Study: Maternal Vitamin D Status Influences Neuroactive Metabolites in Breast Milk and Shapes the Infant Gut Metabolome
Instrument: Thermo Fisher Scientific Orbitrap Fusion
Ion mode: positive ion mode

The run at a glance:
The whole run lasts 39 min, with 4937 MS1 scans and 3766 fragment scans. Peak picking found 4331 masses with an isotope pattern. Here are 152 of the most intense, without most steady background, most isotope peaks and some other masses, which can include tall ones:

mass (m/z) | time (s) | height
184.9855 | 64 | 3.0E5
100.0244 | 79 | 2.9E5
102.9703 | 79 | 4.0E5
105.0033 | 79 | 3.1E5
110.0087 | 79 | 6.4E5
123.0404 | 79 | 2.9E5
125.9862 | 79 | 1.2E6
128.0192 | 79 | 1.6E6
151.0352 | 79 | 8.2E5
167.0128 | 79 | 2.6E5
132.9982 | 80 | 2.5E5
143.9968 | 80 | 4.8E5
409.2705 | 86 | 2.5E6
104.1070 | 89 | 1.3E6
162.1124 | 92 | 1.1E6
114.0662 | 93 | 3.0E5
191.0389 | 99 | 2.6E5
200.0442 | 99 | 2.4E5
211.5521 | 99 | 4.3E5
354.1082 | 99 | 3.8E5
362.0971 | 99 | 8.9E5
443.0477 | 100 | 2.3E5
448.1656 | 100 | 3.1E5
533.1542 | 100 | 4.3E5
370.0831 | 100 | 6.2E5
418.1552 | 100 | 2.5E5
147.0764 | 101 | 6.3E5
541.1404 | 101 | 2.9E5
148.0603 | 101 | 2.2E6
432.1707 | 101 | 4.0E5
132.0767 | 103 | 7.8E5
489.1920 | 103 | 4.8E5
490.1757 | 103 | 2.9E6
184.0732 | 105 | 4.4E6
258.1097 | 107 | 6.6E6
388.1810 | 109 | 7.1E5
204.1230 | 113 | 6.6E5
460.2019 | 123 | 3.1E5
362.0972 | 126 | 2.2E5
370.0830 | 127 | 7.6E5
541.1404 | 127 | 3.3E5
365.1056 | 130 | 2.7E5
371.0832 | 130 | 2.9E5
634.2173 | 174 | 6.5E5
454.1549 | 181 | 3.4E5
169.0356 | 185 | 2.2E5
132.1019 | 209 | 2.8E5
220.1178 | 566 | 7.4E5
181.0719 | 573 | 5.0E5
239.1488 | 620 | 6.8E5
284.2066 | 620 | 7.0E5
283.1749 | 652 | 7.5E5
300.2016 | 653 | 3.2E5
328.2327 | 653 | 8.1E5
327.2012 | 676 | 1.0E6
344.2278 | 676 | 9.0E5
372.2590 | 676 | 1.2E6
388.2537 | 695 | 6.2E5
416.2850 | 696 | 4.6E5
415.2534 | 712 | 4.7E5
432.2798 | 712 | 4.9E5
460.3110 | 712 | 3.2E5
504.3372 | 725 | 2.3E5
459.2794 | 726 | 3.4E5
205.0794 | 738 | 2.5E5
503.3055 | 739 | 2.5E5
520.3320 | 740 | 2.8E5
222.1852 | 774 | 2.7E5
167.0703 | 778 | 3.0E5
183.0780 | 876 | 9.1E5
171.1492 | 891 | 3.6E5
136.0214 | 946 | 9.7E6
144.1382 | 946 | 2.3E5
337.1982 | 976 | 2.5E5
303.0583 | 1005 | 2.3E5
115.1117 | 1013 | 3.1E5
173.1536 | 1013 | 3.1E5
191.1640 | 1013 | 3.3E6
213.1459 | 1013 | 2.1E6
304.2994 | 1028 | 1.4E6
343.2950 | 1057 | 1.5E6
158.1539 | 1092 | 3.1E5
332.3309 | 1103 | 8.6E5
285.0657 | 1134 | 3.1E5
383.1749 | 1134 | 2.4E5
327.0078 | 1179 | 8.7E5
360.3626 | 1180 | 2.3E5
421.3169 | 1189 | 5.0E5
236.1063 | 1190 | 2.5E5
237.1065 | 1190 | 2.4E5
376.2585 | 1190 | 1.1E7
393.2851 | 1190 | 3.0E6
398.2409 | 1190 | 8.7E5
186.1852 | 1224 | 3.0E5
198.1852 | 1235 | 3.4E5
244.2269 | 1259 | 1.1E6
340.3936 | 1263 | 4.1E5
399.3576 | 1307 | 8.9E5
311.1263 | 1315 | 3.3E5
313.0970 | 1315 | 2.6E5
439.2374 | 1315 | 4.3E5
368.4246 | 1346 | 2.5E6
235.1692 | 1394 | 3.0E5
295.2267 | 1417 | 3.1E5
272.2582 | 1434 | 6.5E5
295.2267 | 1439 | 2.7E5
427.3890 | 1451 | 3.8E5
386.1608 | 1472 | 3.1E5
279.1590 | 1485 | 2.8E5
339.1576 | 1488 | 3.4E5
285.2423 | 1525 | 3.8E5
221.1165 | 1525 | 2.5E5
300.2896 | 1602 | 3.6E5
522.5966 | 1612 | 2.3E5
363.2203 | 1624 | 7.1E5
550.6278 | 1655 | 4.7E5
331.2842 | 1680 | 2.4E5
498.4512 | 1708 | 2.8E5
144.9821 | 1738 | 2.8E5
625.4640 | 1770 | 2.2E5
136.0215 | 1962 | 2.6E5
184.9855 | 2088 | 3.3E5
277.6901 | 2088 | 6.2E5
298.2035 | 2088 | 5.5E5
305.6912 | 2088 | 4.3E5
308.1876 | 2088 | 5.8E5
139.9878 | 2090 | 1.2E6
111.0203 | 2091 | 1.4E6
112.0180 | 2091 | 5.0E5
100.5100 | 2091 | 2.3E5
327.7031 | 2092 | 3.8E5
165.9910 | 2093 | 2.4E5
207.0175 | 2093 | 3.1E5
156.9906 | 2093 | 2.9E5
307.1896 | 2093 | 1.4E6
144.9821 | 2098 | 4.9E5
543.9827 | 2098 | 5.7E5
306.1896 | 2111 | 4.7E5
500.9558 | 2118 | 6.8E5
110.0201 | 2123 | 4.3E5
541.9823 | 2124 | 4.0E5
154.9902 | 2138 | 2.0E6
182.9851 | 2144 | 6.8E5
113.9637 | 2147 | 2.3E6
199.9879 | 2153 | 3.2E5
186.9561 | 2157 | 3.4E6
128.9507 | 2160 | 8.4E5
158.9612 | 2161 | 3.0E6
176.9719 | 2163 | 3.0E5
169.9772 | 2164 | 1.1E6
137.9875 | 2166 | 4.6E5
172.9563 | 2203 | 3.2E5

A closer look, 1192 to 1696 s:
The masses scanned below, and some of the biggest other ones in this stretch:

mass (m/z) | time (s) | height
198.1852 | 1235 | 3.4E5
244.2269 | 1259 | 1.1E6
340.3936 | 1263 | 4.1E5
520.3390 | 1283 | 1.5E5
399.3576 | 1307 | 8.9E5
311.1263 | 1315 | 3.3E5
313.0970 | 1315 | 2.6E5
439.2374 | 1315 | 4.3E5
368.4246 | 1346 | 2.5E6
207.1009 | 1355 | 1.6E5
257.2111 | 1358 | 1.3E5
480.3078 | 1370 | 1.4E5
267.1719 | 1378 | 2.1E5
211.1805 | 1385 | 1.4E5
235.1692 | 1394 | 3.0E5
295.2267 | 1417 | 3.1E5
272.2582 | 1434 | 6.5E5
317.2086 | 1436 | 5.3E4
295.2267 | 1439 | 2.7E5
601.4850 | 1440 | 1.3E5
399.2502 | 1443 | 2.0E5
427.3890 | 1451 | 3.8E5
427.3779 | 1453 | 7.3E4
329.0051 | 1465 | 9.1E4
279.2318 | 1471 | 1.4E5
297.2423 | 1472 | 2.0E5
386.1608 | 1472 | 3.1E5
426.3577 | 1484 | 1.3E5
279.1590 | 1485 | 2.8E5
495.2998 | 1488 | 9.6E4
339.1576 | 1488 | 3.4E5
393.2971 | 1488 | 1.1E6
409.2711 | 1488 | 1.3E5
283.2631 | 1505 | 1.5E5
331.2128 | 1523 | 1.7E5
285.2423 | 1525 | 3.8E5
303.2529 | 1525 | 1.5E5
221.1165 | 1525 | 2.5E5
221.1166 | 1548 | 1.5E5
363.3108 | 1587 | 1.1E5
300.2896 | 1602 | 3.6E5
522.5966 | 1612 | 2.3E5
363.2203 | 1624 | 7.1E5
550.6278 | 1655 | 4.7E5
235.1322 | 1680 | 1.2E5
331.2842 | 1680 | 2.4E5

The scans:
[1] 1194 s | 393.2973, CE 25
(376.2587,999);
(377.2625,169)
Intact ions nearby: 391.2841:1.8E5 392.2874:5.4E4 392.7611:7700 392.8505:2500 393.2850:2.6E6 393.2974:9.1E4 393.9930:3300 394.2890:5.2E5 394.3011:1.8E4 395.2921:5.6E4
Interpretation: Composition C22H42NaO4+; not identified further. Another ion of the same compound would help confirm this. The spectrum may be mixed.

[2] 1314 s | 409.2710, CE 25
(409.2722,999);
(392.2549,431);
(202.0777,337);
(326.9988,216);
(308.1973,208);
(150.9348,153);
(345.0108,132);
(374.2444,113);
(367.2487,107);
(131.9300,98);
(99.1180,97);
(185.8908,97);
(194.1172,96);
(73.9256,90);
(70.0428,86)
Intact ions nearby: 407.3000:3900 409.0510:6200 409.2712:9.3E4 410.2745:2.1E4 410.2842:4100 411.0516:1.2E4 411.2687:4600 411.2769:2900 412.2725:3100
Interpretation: Composition C22H42KO4+; not identified further. Another ion of the same compound would help confirm this.

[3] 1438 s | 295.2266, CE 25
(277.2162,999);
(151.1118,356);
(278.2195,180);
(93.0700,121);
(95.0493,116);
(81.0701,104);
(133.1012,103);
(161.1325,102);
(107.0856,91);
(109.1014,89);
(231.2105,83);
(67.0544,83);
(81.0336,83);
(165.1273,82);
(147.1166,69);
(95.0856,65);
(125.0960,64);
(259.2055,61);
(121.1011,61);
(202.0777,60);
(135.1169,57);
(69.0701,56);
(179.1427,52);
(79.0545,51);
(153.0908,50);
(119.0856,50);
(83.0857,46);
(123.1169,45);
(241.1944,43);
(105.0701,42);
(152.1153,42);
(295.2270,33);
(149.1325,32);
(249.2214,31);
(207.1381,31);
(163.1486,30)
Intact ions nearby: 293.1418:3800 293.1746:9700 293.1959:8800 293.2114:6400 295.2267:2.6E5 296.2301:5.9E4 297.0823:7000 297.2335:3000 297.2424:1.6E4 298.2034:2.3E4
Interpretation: A weak lead: FA 18:3;O, C18H30O3, [M+H]+.

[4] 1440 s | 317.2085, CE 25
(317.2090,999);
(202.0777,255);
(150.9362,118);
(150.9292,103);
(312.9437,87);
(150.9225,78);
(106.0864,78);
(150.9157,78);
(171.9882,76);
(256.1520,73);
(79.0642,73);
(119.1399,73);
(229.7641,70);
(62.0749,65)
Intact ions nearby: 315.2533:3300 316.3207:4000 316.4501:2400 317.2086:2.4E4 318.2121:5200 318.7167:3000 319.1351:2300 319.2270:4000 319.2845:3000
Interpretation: Appears at about the same time as scan 3, and together they fit one molecule, C18H30O3, as [M+H]+ there and [M+Na]+ here. So this ion is probably C18H30NaO3+.

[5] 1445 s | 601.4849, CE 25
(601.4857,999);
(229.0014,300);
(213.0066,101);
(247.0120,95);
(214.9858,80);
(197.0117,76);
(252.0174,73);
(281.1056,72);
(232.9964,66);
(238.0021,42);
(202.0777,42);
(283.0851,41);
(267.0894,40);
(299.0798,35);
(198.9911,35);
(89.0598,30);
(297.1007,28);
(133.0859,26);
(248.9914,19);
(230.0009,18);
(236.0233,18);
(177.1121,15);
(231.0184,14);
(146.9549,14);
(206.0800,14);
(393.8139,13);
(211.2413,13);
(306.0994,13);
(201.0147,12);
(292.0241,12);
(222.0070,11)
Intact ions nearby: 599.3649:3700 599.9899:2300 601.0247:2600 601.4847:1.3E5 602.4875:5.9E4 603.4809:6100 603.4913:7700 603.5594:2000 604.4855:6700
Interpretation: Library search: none. No formula scored well. Low-mass fragments fit 133.0859 C6H13O3+, 89.0598 C4H9O2+.

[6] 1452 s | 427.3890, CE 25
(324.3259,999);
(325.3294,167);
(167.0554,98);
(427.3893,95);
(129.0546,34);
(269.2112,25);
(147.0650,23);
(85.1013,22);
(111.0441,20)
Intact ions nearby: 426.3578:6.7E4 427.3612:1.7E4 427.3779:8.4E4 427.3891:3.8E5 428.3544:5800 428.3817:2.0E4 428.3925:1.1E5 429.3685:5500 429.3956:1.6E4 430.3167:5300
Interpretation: [M+H]+ of C25H50N2O3; a weak lead is carboxymethyl-dimethyl-[3-(octadecanoylamino)propyl]azanium, CCCCCCCCCCCCCCCCCC(=O)NCCC[N+](C)(C)CC(=O)[O-] or something close to it. Likely class: Carboxylic acids and derivatives.

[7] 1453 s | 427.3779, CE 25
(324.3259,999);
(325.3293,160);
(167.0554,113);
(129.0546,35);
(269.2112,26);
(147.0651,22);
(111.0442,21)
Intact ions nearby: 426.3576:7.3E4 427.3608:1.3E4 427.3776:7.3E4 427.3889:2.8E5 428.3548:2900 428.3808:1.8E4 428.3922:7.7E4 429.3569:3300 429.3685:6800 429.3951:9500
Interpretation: Composition C26H51O4+; not identified further. This scan alone may not settle the call. The spectrum may be mixed.

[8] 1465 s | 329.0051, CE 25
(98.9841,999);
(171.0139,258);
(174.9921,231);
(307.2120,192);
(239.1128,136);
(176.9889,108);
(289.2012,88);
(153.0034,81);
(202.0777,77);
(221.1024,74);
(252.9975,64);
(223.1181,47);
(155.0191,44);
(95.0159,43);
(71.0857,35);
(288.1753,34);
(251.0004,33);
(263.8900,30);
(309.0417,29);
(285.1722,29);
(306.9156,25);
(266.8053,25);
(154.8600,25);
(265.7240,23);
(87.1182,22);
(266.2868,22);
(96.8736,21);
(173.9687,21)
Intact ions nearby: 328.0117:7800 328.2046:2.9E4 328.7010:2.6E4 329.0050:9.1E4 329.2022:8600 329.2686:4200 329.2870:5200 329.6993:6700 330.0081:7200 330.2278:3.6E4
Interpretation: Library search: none. Candidate ion formulas, none certain: C12H10O9P+ 0.63.

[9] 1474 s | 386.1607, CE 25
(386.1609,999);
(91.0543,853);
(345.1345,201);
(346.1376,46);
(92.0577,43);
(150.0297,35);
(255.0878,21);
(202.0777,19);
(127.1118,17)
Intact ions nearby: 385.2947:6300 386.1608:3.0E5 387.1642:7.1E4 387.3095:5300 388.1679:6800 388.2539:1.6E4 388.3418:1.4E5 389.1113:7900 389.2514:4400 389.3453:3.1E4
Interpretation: Likely N#CCCN(Cc1ccccc1)c1ccc(N=Nc2ccc([N+](=O)[O-])cc2)cc1 (C22H19N5O2, [M+H]+). Likely class: Benzene and substituted derivatives.
Possible structures for C22H19N5O2 [M+H]+ (probability):
N#CCCN(Cc1ccccc1)c1ccc(N=Nc2ccc([N+](=O)[O-])cc2)cc1 79%
not listed 21%

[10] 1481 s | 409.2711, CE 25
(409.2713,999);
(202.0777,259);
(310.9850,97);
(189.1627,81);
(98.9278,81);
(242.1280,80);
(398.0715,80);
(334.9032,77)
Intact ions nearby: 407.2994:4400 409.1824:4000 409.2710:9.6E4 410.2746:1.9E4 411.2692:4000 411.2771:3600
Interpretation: Composition C22H42KO4+; not identified further. Another ion of the same compound would help confirm this.

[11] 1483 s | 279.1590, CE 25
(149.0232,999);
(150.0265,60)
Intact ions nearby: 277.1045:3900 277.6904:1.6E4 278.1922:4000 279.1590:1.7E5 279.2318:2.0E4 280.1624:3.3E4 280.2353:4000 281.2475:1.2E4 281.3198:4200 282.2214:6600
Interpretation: [M+H]+ of C16H22O4; a weak lead is Dibutyl phthalate, CCCCOC(=O)c1ccccc1C(=O)OCCCC or something close to it. Likely class: Benzene and substituted derivatives.
Possible structures for C16H22O4 [M+H]+ (probability):
Dibutyl phthalate, CCCCOC(=O)c1ccccc1C(=O)OCCCC 41%
Butyl isobutyl phthalate, CCCCOC(=O)c1ccccc1C(=O)OCC(C)C 10%
Octyl hydrogen phthalate, CCCCCCCCOC(=O)c1ccccc1C(=O)O 8%
Diisobutyl phthalate, CC(C)COC(=O)c1ccccc1C(=O)OCC(C)C 4%
not listed 37%

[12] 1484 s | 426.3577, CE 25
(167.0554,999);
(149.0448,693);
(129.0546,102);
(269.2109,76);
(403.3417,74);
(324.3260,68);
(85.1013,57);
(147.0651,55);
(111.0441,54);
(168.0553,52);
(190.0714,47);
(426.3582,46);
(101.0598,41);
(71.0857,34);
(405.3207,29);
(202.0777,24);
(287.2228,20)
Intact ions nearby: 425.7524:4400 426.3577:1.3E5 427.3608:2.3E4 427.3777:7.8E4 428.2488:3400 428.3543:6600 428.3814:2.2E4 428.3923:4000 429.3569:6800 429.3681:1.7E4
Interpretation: Likely siloxane background ion.

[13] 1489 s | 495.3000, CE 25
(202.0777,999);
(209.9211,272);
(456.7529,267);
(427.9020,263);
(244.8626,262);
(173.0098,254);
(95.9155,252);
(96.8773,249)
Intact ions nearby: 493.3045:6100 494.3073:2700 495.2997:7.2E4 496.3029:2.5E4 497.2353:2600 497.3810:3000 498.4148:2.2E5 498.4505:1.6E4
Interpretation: Tentatively Cc1ccc(-c2ccc3c(c2)C=C(C(=O)Nc2ccc(C[N+](C)(C)C4CCOCC4)cc2)CCC3)cc1 (C33H39N2O2, [M]+). Some main peaks are unassigned, so the spectrum may be mixed.

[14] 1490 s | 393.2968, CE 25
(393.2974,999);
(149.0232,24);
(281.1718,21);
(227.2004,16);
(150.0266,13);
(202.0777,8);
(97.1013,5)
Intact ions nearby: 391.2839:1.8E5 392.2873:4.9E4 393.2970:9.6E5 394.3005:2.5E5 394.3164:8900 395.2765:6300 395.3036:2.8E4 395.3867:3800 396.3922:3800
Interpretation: Composition C22H42NaO4+; not identified further.

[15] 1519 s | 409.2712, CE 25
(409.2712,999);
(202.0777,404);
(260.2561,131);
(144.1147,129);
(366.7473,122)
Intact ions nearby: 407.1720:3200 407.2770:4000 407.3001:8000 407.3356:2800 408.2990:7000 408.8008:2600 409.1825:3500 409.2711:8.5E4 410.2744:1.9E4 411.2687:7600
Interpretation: Composition C22H42KO4+; not identified further. Another ion of the same compound would help confirm this.

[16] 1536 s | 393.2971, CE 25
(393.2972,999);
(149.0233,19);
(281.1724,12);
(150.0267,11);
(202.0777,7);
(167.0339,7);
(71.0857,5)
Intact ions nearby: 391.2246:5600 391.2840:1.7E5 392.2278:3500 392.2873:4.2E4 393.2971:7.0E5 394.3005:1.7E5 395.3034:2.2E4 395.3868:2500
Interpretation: Composition C22H42NaO4+; not identified further.

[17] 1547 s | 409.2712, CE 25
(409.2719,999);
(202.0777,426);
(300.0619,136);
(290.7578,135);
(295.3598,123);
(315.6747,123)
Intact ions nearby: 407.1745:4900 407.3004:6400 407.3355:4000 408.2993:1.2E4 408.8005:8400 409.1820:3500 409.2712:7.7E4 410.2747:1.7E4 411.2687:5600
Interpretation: Composition C22H42KO4+; not identified further. Another ion of the same compound would help confirm this.

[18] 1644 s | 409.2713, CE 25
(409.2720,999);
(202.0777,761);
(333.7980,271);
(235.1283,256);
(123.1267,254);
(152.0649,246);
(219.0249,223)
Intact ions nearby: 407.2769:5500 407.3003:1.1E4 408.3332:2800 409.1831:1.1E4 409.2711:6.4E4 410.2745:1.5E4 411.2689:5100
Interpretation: Tentative composition C22H42KO4+. Another ion of the same compound would help confirm this.

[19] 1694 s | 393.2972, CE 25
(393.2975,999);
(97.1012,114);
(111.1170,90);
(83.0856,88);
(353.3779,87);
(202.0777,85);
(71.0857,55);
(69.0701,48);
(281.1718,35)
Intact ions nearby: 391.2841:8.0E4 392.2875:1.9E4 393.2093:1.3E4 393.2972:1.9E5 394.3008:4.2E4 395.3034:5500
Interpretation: C22H42NaO4+; most likely C22H42O4 as [M+Na]+. No structure assigned. Likely class: Fatty Acyls. This scan alone may not settle the call.

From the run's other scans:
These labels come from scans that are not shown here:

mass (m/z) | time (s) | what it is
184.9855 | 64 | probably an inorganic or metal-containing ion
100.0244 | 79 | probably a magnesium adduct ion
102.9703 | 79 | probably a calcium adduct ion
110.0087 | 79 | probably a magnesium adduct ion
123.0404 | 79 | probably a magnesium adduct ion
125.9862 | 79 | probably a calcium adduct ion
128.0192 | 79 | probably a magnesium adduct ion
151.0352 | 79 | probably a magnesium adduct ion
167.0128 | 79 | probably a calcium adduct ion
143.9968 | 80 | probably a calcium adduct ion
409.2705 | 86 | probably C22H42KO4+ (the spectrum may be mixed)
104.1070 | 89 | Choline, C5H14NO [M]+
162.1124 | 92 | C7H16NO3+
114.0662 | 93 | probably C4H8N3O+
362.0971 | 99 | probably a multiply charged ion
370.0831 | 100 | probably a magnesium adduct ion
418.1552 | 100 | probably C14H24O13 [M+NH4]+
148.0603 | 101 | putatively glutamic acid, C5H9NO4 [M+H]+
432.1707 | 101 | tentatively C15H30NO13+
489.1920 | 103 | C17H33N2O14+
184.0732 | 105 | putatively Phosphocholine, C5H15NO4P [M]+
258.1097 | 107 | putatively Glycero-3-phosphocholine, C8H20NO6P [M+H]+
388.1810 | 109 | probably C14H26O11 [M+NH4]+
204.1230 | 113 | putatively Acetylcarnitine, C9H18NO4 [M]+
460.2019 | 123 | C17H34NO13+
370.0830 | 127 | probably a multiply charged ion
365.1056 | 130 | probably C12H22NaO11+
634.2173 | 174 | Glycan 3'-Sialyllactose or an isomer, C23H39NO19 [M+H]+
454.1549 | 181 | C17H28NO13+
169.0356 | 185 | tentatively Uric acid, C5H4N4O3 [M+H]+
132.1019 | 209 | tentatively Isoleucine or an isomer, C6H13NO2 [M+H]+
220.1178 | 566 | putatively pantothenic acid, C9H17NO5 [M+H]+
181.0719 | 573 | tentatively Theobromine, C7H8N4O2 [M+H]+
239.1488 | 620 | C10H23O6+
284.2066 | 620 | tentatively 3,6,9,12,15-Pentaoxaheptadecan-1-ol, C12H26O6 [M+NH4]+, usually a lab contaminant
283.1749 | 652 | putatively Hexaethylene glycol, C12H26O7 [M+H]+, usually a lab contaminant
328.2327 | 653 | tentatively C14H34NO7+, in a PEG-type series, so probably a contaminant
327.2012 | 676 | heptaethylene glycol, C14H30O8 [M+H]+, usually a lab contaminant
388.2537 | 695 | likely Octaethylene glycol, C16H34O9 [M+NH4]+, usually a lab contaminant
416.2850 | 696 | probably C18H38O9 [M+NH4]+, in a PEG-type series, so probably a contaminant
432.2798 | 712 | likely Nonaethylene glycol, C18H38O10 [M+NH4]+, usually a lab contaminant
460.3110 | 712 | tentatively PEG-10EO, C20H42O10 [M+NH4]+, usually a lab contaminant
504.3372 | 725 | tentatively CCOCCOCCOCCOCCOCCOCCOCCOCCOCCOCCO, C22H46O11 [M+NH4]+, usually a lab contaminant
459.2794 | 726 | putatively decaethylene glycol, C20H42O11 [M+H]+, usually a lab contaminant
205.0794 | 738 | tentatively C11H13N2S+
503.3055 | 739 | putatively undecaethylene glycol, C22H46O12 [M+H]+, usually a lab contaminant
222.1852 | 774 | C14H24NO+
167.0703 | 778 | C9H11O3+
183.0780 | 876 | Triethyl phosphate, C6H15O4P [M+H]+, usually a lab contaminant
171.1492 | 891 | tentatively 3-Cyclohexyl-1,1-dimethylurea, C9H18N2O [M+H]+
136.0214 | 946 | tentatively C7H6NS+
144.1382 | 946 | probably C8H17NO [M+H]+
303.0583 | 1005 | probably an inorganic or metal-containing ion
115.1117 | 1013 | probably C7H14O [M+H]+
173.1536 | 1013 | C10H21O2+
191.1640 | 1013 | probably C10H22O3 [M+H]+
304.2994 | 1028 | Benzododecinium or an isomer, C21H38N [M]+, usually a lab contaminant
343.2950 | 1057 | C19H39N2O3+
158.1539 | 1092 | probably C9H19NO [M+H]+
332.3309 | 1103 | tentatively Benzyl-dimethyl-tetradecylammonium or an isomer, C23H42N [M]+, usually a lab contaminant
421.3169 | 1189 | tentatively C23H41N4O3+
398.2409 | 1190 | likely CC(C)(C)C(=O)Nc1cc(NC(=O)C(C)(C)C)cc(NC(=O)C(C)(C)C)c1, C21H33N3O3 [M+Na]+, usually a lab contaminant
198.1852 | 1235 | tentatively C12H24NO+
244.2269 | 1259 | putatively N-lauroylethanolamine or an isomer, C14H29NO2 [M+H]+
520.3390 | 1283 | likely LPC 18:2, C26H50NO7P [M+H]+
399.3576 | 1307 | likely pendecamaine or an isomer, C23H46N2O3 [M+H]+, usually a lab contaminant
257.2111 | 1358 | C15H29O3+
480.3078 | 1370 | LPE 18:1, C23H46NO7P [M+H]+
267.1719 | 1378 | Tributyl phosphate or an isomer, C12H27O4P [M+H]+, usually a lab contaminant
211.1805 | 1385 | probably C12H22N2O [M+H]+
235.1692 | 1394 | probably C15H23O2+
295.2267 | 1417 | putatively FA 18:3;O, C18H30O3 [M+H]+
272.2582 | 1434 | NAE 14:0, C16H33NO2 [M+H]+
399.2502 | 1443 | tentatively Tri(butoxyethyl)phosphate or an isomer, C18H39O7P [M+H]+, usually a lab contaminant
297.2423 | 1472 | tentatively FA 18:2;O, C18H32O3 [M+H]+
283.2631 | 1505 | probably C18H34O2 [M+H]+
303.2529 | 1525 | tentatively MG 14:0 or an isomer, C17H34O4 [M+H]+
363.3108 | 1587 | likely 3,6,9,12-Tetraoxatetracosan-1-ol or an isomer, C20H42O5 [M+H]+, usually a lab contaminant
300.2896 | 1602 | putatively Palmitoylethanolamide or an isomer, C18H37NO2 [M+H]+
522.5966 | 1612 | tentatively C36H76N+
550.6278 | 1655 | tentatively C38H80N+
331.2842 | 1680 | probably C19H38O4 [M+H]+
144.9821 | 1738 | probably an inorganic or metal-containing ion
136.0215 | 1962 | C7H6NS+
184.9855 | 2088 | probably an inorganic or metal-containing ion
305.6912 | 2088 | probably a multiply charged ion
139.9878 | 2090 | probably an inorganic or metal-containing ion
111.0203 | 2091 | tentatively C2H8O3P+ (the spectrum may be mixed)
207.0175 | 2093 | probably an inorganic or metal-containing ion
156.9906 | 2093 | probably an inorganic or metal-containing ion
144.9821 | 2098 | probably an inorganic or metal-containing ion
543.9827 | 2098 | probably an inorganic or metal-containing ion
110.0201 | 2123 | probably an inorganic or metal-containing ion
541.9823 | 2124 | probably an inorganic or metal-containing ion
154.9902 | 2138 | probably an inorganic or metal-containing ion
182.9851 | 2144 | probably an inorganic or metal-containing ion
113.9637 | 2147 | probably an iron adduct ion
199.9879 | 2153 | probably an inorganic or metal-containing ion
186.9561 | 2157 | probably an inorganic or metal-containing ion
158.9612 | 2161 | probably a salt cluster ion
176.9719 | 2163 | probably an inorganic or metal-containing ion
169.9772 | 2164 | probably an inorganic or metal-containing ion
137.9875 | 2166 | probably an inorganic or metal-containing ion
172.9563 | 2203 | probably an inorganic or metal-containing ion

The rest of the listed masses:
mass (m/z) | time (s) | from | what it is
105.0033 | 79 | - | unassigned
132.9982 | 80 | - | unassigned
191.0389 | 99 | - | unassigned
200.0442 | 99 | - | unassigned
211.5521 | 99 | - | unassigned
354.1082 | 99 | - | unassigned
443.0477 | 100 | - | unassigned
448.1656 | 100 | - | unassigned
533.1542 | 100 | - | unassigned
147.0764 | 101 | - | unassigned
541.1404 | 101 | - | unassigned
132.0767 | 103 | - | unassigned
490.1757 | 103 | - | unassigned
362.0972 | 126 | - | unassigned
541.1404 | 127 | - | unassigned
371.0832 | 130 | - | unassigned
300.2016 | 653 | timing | probably [M+NH4]+ of the molecule that gives 283.1749 (putatively Hexaethylene glycol), usually a lab contaminant
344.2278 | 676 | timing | probably [M+NH4]+ of the molecule that gives 327.2012 (heptaethylene glycol), usually a lab contaminant
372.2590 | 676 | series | probably an ethoxylated polymer, one of a series 44.026 Da apart in neutral mass
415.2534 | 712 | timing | probably [M+H]+ of the molecule that gives 432.2798 (likely Nonaethylene glycol), usually a lab contaminant
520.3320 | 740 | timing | probably [M+NH4]+ of the molecule that gives 503.3055 (putatively undecaethylene glycol), usually a lab contaminant
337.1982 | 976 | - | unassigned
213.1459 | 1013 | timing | probably [M+Na]+ of the molecule that gives 191.1640 (C10H22O3)
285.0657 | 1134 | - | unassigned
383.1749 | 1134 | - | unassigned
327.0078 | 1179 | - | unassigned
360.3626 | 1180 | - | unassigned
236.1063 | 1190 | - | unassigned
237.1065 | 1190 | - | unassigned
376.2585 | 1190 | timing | probably [M+H]+ of the molecule that gives 398.2409 (C21H33N3O3), usually a lab contaminant
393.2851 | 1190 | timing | probably [M+NH4]+ of the molecule that gives 398.2409 (C21H33N3O3), usually a lab contaminant
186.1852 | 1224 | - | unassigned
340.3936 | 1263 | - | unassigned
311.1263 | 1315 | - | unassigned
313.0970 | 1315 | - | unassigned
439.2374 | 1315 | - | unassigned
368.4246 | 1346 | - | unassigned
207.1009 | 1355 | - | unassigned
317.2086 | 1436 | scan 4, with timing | probably [M+Na]+ of the molecule that gives 295.2267 (tentatively FA 18:3;O)
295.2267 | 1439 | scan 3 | tentatively FA 18:3;O, C18H30O3 [M+H]+
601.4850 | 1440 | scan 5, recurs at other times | unassigned (perhaps background, or a peak's tail)
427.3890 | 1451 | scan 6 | tentatively carboxymethyl-dimethyl-[3-(octadecanoylamino)propyl]azanium or an isomer, C25H50N2O3 [M+H]+, usually a lab contaminant
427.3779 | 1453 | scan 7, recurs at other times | probably C26H51O4+ (the spectrum may be mixed) (perhaps background, or a peak's tail)
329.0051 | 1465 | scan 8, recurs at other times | unassigned (perhaps background, or a peak's tail)
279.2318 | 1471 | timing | probably [M+H-H2O]+ of the molecule that gives 297.2423 (tentatively FA 18:2;O)
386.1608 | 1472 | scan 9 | likely N#CCCN(Cc1ccccc1)c1ccc(N=Nc2ccc([N+](=O)[O-])cc2)cc1, C22H19N5O2 [M+H]+, usually a lab contaminant
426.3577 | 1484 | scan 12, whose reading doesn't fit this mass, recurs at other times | unassigned (perhaps background, or a peak's tail)
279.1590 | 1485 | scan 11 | tentatively Dibutyl phthalate or an isomer, C16H22O4 [M+H]+, usually a lab contaminant
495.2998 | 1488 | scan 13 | tentatively Cc1ccc(-c2ccc3c(c2)C=C(C(=O)Nc2ccc(C[N+](C)(C)C4CCOCC4)cc2)CCC3)cc1, C33H39N2O2 [M]+ (the spectrum may be mixed)
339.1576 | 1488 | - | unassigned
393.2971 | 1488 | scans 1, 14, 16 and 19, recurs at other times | probably C22H42O4 [M+Na]+ (perhaps background, or a peak's tail)
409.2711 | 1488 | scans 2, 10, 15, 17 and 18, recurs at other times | probably C22H42KO4+ (perhaps background, or a peak's tail)
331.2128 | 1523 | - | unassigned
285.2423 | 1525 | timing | probably [M+H-H2O]+ of the molecule that gives 303.2529 (tentatively MG 14:0 or an isomer)
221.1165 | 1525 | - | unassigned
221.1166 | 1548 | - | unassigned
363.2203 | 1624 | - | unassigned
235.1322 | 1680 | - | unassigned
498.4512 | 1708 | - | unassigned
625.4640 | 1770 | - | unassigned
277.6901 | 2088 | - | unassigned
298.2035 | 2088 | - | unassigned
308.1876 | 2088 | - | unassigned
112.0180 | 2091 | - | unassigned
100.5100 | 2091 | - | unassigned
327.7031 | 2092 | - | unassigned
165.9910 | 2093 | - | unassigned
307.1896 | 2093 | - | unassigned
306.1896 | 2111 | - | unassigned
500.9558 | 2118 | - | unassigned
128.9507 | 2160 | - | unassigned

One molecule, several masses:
- At 652 s, 2 masses probably come from one molecule, putatively Hexaethylene glycol (C12H26O7), usually a lab contaminant: 283.1749 [M+H]+ and 300.2016 [M+NH4]+.
- At 676 s, 2 masses probably come from one molecule, heptaethylene glycol (C14H30O8), usually a lab contaminant: 327.2012 [M+H]+ and 344.2278 [M+NH4]+.
- At 712 s, 2 masses probably come from one molecule, likely Nonaethylene glycol (C18H38O10), usually a lab contaminant: 432.2798 [M+NH4]+ and 415.2534 [M+H]+.
- At 739 s, 2 masses probably come from one molecule, putatively undecaethylene glycol (C22H46O12), usually a lab contaminant: 503.3055 [M+H]+ and 520.3320 [M+NH4]+.
- At 1013 s, 2 masses probably come from one molecule, C10H22O3: 191.1640 [M+H]+ and 213.1459 [M+Na]+.
- At 1190 s, 3 masses probably come from one molecule, likely CC(C)(C)C(=O)Nc1cc(NC(=O)C(C)(C)C)cc(NC(=O)C(C)(C)C)c1 (C21H33N3O3), usually a lab contaminant: 398.2409 [M+Na]+, 376.2585 [M+H]+ and 393.2851 [M+NH4]+.
- At 1439 s, 2 masses probably come from one molecule, tentatively FA 18:3;O (C18H30O3): 295.2267 [M+H]+ and 317.2086 [M+Na]+.
- At 1472 s, 2 masses probably come from one molecule, tentatively FA 18:2;O (C18H32O3): 297.2423 [M+H]+ and 279.2318 [M+H-H2O]+.
- At 1525 s, 2 masses probably come from one molecule, tentatively MG 14:0 or an isomer (C17H34O4): 303.2529 [M+H]+ and 285.2423 [M+H-H2O]+.